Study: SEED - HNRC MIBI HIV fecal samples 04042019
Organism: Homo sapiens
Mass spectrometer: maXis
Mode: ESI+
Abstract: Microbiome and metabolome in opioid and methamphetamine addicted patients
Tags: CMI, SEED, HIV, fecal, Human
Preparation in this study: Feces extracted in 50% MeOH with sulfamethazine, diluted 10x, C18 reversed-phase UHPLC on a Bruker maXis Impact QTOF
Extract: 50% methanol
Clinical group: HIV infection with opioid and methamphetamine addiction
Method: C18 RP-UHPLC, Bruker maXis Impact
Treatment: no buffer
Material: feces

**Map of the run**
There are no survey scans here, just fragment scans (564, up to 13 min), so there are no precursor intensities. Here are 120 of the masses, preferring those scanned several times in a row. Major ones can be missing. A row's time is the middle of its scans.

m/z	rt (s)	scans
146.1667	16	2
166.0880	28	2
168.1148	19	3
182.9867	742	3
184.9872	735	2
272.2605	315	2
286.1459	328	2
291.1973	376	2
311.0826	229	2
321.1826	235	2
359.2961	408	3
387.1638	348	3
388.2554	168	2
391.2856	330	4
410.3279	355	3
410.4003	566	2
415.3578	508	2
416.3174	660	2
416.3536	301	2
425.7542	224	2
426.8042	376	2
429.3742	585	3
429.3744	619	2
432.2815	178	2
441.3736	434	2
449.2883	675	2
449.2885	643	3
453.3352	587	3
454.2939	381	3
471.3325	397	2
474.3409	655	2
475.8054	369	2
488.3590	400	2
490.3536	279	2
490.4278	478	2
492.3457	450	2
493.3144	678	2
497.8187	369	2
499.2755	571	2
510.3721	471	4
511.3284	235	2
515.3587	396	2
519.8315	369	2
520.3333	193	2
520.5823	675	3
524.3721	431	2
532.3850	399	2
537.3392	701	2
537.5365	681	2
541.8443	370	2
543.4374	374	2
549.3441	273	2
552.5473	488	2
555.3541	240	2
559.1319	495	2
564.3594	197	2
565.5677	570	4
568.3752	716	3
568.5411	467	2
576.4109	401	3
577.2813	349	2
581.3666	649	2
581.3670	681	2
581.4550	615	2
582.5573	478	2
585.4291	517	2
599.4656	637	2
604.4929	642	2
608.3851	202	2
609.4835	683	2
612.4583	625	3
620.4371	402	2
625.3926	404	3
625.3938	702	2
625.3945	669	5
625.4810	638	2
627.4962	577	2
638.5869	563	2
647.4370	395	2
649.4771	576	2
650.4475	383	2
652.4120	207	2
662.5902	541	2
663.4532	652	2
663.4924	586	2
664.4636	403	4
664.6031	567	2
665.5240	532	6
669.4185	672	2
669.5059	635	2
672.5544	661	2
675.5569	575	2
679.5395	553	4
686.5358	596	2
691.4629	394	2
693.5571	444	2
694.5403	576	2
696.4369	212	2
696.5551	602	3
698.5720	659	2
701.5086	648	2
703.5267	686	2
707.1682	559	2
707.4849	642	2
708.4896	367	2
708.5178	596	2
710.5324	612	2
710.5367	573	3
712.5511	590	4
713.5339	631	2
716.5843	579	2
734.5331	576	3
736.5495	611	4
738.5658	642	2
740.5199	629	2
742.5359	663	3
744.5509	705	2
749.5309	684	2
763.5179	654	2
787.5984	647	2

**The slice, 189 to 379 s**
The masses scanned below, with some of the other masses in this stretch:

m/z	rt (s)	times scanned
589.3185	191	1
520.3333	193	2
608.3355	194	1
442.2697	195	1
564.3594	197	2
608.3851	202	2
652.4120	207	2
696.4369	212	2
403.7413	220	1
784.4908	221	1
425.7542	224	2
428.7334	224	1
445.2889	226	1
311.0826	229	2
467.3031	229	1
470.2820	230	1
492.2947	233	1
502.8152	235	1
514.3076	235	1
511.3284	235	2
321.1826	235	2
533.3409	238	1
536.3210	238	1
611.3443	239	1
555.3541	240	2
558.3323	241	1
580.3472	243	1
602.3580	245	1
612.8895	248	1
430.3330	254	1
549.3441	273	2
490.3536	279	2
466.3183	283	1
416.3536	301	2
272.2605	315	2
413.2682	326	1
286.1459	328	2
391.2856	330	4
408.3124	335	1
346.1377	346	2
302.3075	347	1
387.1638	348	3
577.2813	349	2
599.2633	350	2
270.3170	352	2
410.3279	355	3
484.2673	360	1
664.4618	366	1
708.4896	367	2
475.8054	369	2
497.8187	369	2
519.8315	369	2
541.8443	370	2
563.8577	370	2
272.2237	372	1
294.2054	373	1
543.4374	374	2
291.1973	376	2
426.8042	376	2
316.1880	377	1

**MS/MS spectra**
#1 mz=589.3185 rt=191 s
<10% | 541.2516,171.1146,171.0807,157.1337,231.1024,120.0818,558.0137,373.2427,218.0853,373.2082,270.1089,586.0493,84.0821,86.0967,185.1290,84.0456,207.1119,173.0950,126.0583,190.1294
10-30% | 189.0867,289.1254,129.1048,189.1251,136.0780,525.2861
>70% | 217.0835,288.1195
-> Fragments with one fitting formula: 136.0780 C8H10NO+, 129.1048 C6H13N2O+, 120.0818 C8H10N+, 86.0967 C5H12N+, 84.0821 C5H10N+, 84.0456 C4H6NO+.

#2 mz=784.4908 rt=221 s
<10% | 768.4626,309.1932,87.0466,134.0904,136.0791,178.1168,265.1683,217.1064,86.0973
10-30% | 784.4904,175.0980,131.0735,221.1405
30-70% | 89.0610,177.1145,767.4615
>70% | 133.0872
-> Likely HO-PEG17-OH, OCCOCCOCCOCCOCCOCCOCCOCCOCCOCCOCCOCCOCCOCCOCCOCCOCCO (C34H70O18, [M+NH4]+). Likely class: Organooxygen compounds.
Annotated peaks: 89.0610 = C4H9O2+; 133.0872 = C6H13O3+; 175.0980 = C8H15O4+; 177.1145 = C8H17O4+; 221.1405 = C10H21O5+; 265.1683 = C12H25O6+; 309.1932 = C14H29O7+; 784.4904 = C34H74NO18+ (precursor)
Chance of each structure for C34H70O18 [M+NH4]+: HO-PEG17-OH, OCCOCCOCCOCCOCCOCCOCCOCCOCCOCCOCCOCCOCCOCCOCCOCCOCCO 79%; none of these 21%

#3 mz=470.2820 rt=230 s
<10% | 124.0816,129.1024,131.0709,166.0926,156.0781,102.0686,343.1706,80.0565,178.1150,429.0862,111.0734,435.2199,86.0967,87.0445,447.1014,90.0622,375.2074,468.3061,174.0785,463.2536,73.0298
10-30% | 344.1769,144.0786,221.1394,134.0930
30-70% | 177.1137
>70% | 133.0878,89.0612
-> Fragments with one fitting formula: 89.0612 C4H9O2+, 87.0445 C4H7O2+, 86.0967 C5H12N+.

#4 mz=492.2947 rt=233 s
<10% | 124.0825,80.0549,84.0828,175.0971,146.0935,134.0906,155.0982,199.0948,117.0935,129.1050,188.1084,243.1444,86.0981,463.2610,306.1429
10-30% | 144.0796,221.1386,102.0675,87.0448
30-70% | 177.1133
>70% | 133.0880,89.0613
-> Fragments with one fitting formula: 89.0613 C4H9O2+, 87.0448 C4H7O2+, 84.0828 C5H10N+.

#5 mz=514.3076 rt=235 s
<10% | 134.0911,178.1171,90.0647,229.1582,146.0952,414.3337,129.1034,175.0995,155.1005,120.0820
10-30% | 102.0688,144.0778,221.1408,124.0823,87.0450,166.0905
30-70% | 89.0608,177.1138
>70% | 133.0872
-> Fragments with one fitting formula: 89.0608 C4H9O2+, 87.0450 C4H7O2+.

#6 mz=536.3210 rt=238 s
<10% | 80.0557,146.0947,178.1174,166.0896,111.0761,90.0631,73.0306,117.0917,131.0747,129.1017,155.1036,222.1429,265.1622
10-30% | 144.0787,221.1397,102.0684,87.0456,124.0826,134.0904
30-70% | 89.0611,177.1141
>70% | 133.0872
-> Fragments with one fitting formula: 89.0611 C4H9O2+, 87.0456 C4H7O2+.

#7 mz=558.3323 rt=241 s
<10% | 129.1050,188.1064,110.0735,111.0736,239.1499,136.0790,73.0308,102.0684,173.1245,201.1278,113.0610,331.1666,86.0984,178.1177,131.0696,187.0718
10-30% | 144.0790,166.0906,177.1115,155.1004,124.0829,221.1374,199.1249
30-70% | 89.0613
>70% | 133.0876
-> Fragments with one fitting formula: 89.0613 C4H9O2+, 86.0984 C5H12N+.

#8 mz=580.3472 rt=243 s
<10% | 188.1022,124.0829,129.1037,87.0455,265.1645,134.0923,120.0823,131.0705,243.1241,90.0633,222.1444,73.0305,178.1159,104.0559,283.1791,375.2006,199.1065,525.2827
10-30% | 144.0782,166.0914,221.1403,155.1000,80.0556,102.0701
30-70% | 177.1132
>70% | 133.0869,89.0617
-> Fragments with one fitting formula: 120.0823 C8H10N+, 89.0617 C4H9O2+, 87.0455 C4H7O2+.

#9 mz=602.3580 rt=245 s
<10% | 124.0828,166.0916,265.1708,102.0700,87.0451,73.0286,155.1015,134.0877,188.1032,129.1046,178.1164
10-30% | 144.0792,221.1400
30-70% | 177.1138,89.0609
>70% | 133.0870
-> Fragments with one fitting formula: 89.0609 C4H9O2+, 87.0451 C4H7O2+, 73.0286 C3H5O2+.

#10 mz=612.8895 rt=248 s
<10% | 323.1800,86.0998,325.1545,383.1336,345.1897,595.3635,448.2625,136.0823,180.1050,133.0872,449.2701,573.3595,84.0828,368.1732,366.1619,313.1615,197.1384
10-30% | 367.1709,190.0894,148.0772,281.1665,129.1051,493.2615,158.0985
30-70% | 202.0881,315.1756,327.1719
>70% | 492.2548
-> Fragments with one fitting formula: 158.0985 C11H12N+, 84.0828 C5H10N+.

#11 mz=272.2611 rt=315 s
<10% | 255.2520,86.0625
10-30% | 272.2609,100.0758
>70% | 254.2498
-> C16H34NO2+; most likely C16H33NO2 as [M+H]+. No structure assigned.
Annotated peaks: 100.0758 = C5H10NO+; 254.2498 = C16H32NO+; 272.2609 = C16H34NO2+ (precursor)
Chance of each structure for C16H33NO2 [M+H]+: CCCCCCCCCCCCN1CCOC(O)C1 (in silico) 11%; none of these 89%

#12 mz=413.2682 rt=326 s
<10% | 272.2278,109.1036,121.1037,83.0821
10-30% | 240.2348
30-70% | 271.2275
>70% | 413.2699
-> C24H38NaO4+; most likely C24H38O4 as [M+Na]+. No structure assigned. A better scan would help confirm this.
Annotated peaks: 109.1036 = C8H13+; 271.2275 = C16H31O3+; 413.2699 = C24H38NaO4+ (precursor)
Chance of each structure for C24H38O4 [M+Na]+: Apocholic acid, CC(CCC(=O)O)C1CCC2=C3CCC4CC(O)CCC4(C)C3CC(O)C21C 38%; 3alpha,12beta-Dihydroxy-5beta-chol-6-en-24-oic Acid, CC(CCC(=O)O)C1CCC2C3C=CC4CC(O)CCC4(C)C3CC(O)C12C 4%; 3alpha,7beta-Dihydroxy-5beta-chol-22-en-24-oic Acid, CC(C=CC(=O)O)C1CCC2C3C(O)CC4CC(O)CCC4(C)C3CCC12C 3%; none of these 55%

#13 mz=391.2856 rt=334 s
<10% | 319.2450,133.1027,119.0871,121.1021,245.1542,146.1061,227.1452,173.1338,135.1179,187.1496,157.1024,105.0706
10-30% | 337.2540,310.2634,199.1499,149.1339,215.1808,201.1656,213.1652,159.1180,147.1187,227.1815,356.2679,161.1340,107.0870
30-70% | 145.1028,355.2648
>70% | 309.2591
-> Comes out with scan 12, and the two masses fit one molecule, C24H38O4, as [M+Na]+ there and [M+H]+ here. Putatively 12-Ketolithocholic acid (C24H38O4, [M+H]+): CC(CCC(=O)O)C1CCC2C3CCC4CC(O)CCC4(C)C3CC(=O)C12C Stereochemistry is not determined.
Annotated peaks: 105.0706 = C8H9+; 107.0870 = C8H11+; 119.0871 = C9H11+; 121.1021 = C9H13+; 133.1027 = C10H13+; 135.1179 = C10H15+; 145.1028 = C11H13+; 147.1187 = C11H15+; 149.1339 = C11H17+; 157.1024 = C12H13+; 159.1180 = C12H15+; 161.1340 = C12H17+; 173.1338 = C13H17+; 187.1496 = C14H19+; 199.1499 = C15H19+; 201.1656 = C15H21+; 213.1652 = C16H21+; 215.1808 = C16H23+; 227.1815 = C17H23+; 245.1542 = C16H21O2+; 309.2591 = C23H33+; 319.2450 = C24H31+; 337.2540 = C24H33O+; 355.2648 = C24H35O2+

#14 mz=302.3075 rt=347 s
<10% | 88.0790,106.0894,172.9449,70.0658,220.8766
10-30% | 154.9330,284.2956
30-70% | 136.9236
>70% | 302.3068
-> Ion formula C18H40NO2+; adduct and structure open. A better scan would help confirm this.

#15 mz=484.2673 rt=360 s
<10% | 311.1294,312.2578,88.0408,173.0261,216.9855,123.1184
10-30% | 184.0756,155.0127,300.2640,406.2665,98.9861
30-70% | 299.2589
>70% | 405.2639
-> Likely the lipid LPS 15:0 (C21H42NO9P, [M+H]+).
Annotated peaks: 88.0408 = C3H6NO2+; 98.9861 = H4O4P+; 123.1184 = C9H15+; 184.0756 = C5H15NO4P+; 299.2589 = C18H35O3+; 311.1294 = C12H24O7P+; 312.2578 = C18H34NO3+

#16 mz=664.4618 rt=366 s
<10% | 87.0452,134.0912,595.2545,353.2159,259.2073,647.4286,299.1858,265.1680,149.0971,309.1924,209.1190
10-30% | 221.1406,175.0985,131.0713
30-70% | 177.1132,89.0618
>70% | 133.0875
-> Best ion formula, uncertain: C34H66NO11+. A better scan would help confirm this.
Annotated peaks: 87.0452 = C4H7O2+; 89.0618 = C4H9O2+; 131.0713 = C6H11O3+; 133.0875 = C6H13O3+; 149.0971 = C10H13O+; 175.0985 = C8H15O4+; 177.1132 = C8H17O4+; 209.1190 = C12H17O3+; 221.1406 = C10H21O5+; 259.2073 = C18H27O+; 265.1680 = C12H25O6+; 299.1858 = C16H27O5+; 309.1924 = C14H29O7+; 353.2159 = C23H29O3+
Chance of each structure for C34H62O11 [M+NH4]+: Oxtoxynol-10, CC(C)(C)CC(C)(C)c1ccc(OCCOCCOCCOCCOCCOCCOCCOCCOCCOCCO)cc1 10%; CC(C)(C)c1ccc(OCCOCCOCCOCCOCCOCCOCCOCCOCCOCCO)c(C(C)(C)C)c1 3%; CCCCCCCCc1ccc(OCCOCCOCCOCCOCCOCCOCCOCCOCCOCCO)cc1 3%; none of these 84%

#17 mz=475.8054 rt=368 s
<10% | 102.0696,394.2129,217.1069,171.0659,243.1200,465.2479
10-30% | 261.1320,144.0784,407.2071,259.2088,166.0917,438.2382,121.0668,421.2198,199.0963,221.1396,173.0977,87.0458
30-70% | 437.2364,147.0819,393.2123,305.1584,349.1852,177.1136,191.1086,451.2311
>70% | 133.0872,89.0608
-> Fragments with one fitting formula: 121.0668 C8H9O+, 89.0608 C4H9O2+, 87.0458 C4H7O2+.

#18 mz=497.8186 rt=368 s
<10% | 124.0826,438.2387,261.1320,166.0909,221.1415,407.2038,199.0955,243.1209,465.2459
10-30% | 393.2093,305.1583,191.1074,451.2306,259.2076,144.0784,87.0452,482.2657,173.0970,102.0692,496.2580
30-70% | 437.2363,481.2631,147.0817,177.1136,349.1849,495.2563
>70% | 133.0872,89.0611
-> Fragments with one fitting formula: 89.0611 C4H9O2+, 87.0452 C4H7O2+.

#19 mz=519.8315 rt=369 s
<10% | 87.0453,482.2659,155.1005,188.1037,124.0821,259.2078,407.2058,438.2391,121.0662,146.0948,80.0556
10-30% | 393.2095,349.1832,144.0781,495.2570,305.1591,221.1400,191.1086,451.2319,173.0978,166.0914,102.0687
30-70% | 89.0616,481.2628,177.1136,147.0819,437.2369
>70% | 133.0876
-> Fragments with one fitting formula: 89.0616 C4H9O2+, 87.0453 C4H7O2+.

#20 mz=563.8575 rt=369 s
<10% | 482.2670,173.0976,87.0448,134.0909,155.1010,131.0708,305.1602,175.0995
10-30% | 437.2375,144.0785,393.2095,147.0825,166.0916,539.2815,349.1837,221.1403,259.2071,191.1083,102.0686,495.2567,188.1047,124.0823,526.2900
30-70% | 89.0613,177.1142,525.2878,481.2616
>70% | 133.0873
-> Fragments with one fitting formula: 89.0613 C4H9O2+, 87.0448 C4H7O2+.

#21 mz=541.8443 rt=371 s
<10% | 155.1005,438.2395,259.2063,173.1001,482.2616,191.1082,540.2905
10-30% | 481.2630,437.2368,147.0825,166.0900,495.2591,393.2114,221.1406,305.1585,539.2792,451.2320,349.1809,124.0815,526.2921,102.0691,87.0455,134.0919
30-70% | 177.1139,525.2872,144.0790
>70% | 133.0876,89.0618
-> Fragments with one fitting formula: 89.0618 C4H9O2+, 87.0455 C4H7O2+.

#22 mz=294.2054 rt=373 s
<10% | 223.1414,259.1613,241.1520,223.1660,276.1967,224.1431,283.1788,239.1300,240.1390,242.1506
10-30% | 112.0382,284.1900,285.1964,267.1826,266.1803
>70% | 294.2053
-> [M+Na]+ of C15H29NO3; probably N-Dodecanoyl-N-methylglycine, CCCCCCCCCCCC(=O)N(C)CC(=O)O or a near isomer.

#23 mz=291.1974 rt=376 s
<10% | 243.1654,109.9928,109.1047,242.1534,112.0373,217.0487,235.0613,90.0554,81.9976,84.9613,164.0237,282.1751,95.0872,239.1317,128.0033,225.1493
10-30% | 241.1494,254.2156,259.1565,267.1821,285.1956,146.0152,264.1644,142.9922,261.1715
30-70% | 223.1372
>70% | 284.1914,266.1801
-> Losses from the precursor: C5H8 to 223.1372. Fragments with one fitting formula: 95.0872 C7H11+, 90.0554 C3H8NO2+.

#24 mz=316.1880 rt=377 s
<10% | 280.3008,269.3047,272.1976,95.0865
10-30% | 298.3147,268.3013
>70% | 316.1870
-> Comes out with scan 22, and together they fit one molecule, C15H29NO3, as [M+Na]+ there and [M+2Na-H]+ here. From this scan alone: Losses from the precursor: CO2 to 272.1976. Fragments with one fitting formula: 95.0865 C7H11+.

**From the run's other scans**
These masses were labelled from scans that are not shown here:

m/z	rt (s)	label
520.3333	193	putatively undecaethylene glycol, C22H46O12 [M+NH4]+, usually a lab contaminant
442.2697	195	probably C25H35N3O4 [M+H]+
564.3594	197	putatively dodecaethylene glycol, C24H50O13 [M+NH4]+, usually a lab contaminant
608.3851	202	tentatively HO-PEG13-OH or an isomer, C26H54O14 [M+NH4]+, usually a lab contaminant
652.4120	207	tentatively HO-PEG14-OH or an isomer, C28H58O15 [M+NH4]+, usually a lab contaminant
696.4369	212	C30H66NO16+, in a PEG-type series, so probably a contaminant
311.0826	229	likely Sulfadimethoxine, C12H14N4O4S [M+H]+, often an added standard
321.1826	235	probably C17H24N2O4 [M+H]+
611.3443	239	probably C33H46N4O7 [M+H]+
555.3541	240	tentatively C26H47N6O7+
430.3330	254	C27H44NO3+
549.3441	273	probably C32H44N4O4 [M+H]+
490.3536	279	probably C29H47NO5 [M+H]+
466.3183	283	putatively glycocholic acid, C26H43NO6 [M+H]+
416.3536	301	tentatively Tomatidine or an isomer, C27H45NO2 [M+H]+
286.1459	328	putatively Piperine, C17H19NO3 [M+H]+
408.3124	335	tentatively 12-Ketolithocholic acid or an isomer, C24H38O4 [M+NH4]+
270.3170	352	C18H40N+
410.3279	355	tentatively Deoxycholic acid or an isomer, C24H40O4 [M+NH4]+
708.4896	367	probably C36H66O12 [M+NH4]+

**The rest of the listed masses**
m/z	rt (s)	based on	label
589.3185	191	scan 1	unassigned
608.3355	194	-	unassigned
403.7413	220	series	probably a PEG-type polymer or detergent, one of a series with steps of C2H4O
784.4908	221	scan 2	likely HO-PEG17-OH, C34H70O18 [M+NH4]+, usually a lab contaminant
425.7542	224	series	probably a PEG-type polymer or detergent, one of a series with steps of C2H4O
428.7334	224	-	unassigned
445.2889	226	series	probably a PEG-type polymer or detergent, one of a series with steps of C2H4O
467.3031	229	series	probably a PEG-type polymer or detergent, one of a series with steps of C2H4O
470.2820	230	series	probably a PEG-type polymer or detergent, one of a series with steps of C2H4O
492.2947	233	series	probably a PEG-type polymer or detergent, one of a series with steps of C2H4O
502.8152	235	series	probably a PEG-type polymer or detergent, one of a series with steps of C2H4O
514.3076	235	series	probably a PEG-type polymer or detergent, one of a series with steps of C2H4O
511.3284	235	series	probably a PEG-type polymer or detergent, one of a series with steps of C2H4O
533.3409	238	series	probably a PEG-type polymer or detergent, one of a series with steps of C2H4O
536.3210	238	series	probably a PEG-type polymer or detergent, one of a series with steps of C2H4O
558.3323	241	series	probably a PEG-type polymer or detergent, one of a series with steps of C2H4O
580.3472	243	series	probably a PEG-type polymer or detergent, one of a series with steps of C2H4O
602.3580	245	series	probably a PEG-type polymer or detergent, one of a series with steps of C2H4O
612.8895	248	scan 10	unassigned
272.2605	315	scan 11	probably C16H33NO2 [M+H]+
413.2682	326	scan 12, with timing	probably [M+Na]+ of the molecule that gives 391.2856 (putatively 12-Ketolithocholic acid)
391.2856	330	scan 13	putatively 12-Ketolithocholic acid, C24H38O4 [M+H]+
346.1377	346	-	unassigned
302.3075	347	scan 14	probably C18H40NO2+
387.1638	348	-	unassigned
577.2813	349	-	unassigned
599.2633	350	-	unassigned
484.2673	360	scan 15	likely LPS 15:0, C21H42NO9P [M+H]+
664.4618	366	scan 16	tentatively C34H66NO11+
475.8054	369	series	probably a PEG-type polymer or detergent, one of a series with steps of C2H4O
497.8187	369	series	probably a PEG-type polymer or detergent, one of a series with steps of C2H4O
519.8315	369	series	probably a PEG-type polymer or detergent, one of a series with steps of C2H4O
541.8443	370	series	probably a PEG-type polymer or detergent, one of a series with steps of C2H4O
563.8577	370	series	probably a PEG-type polymer or detergent, one of a series with steps of C2H4O
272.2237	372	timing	probably [M+H]+ of the molecule that gives 294.2054 (likely N-Dodecanoyl-N-methylglycine or an isomer), usually a lab contaminant
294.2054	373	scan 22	likely N-Dodecanoyl-N-methylglycine or an isomer, C15H29NO3 [M+Na]+, usually a lab contaminant
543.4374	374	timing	probably [2M+H]+ of the molecule that gives 294.2054 (likely N-Dodecanoyl-N-methylglycine or an isomer), usually a lab contaminant
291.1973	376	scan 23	unassigned
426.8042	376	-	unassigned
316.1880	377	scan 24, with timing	probably [M+2Na-H]+ of the molecule that gives 294.2054 (likely N-Dodecanoyl-N-methylglycine or an isomer), usually a lab contaminant

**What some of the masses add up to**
- At 330 s, 2 masses probably come from one molecule, putatively 12-Ketolithocholic acid (C24H38O4): 391.2856 [M+H]+ and 413.2682 [M+Na]+.
- At 373 s, 4 masses probably come from one molecule, likely N-Dodecanoyl-N-methylglycine or an isomer (C15H29NO3), usually a lab contaminant: 294.2054 [M+Na]+, 272.2237 [M+H]+, 316.1880 [M+2Na-H]+ and 543.4374 [2M+H]+.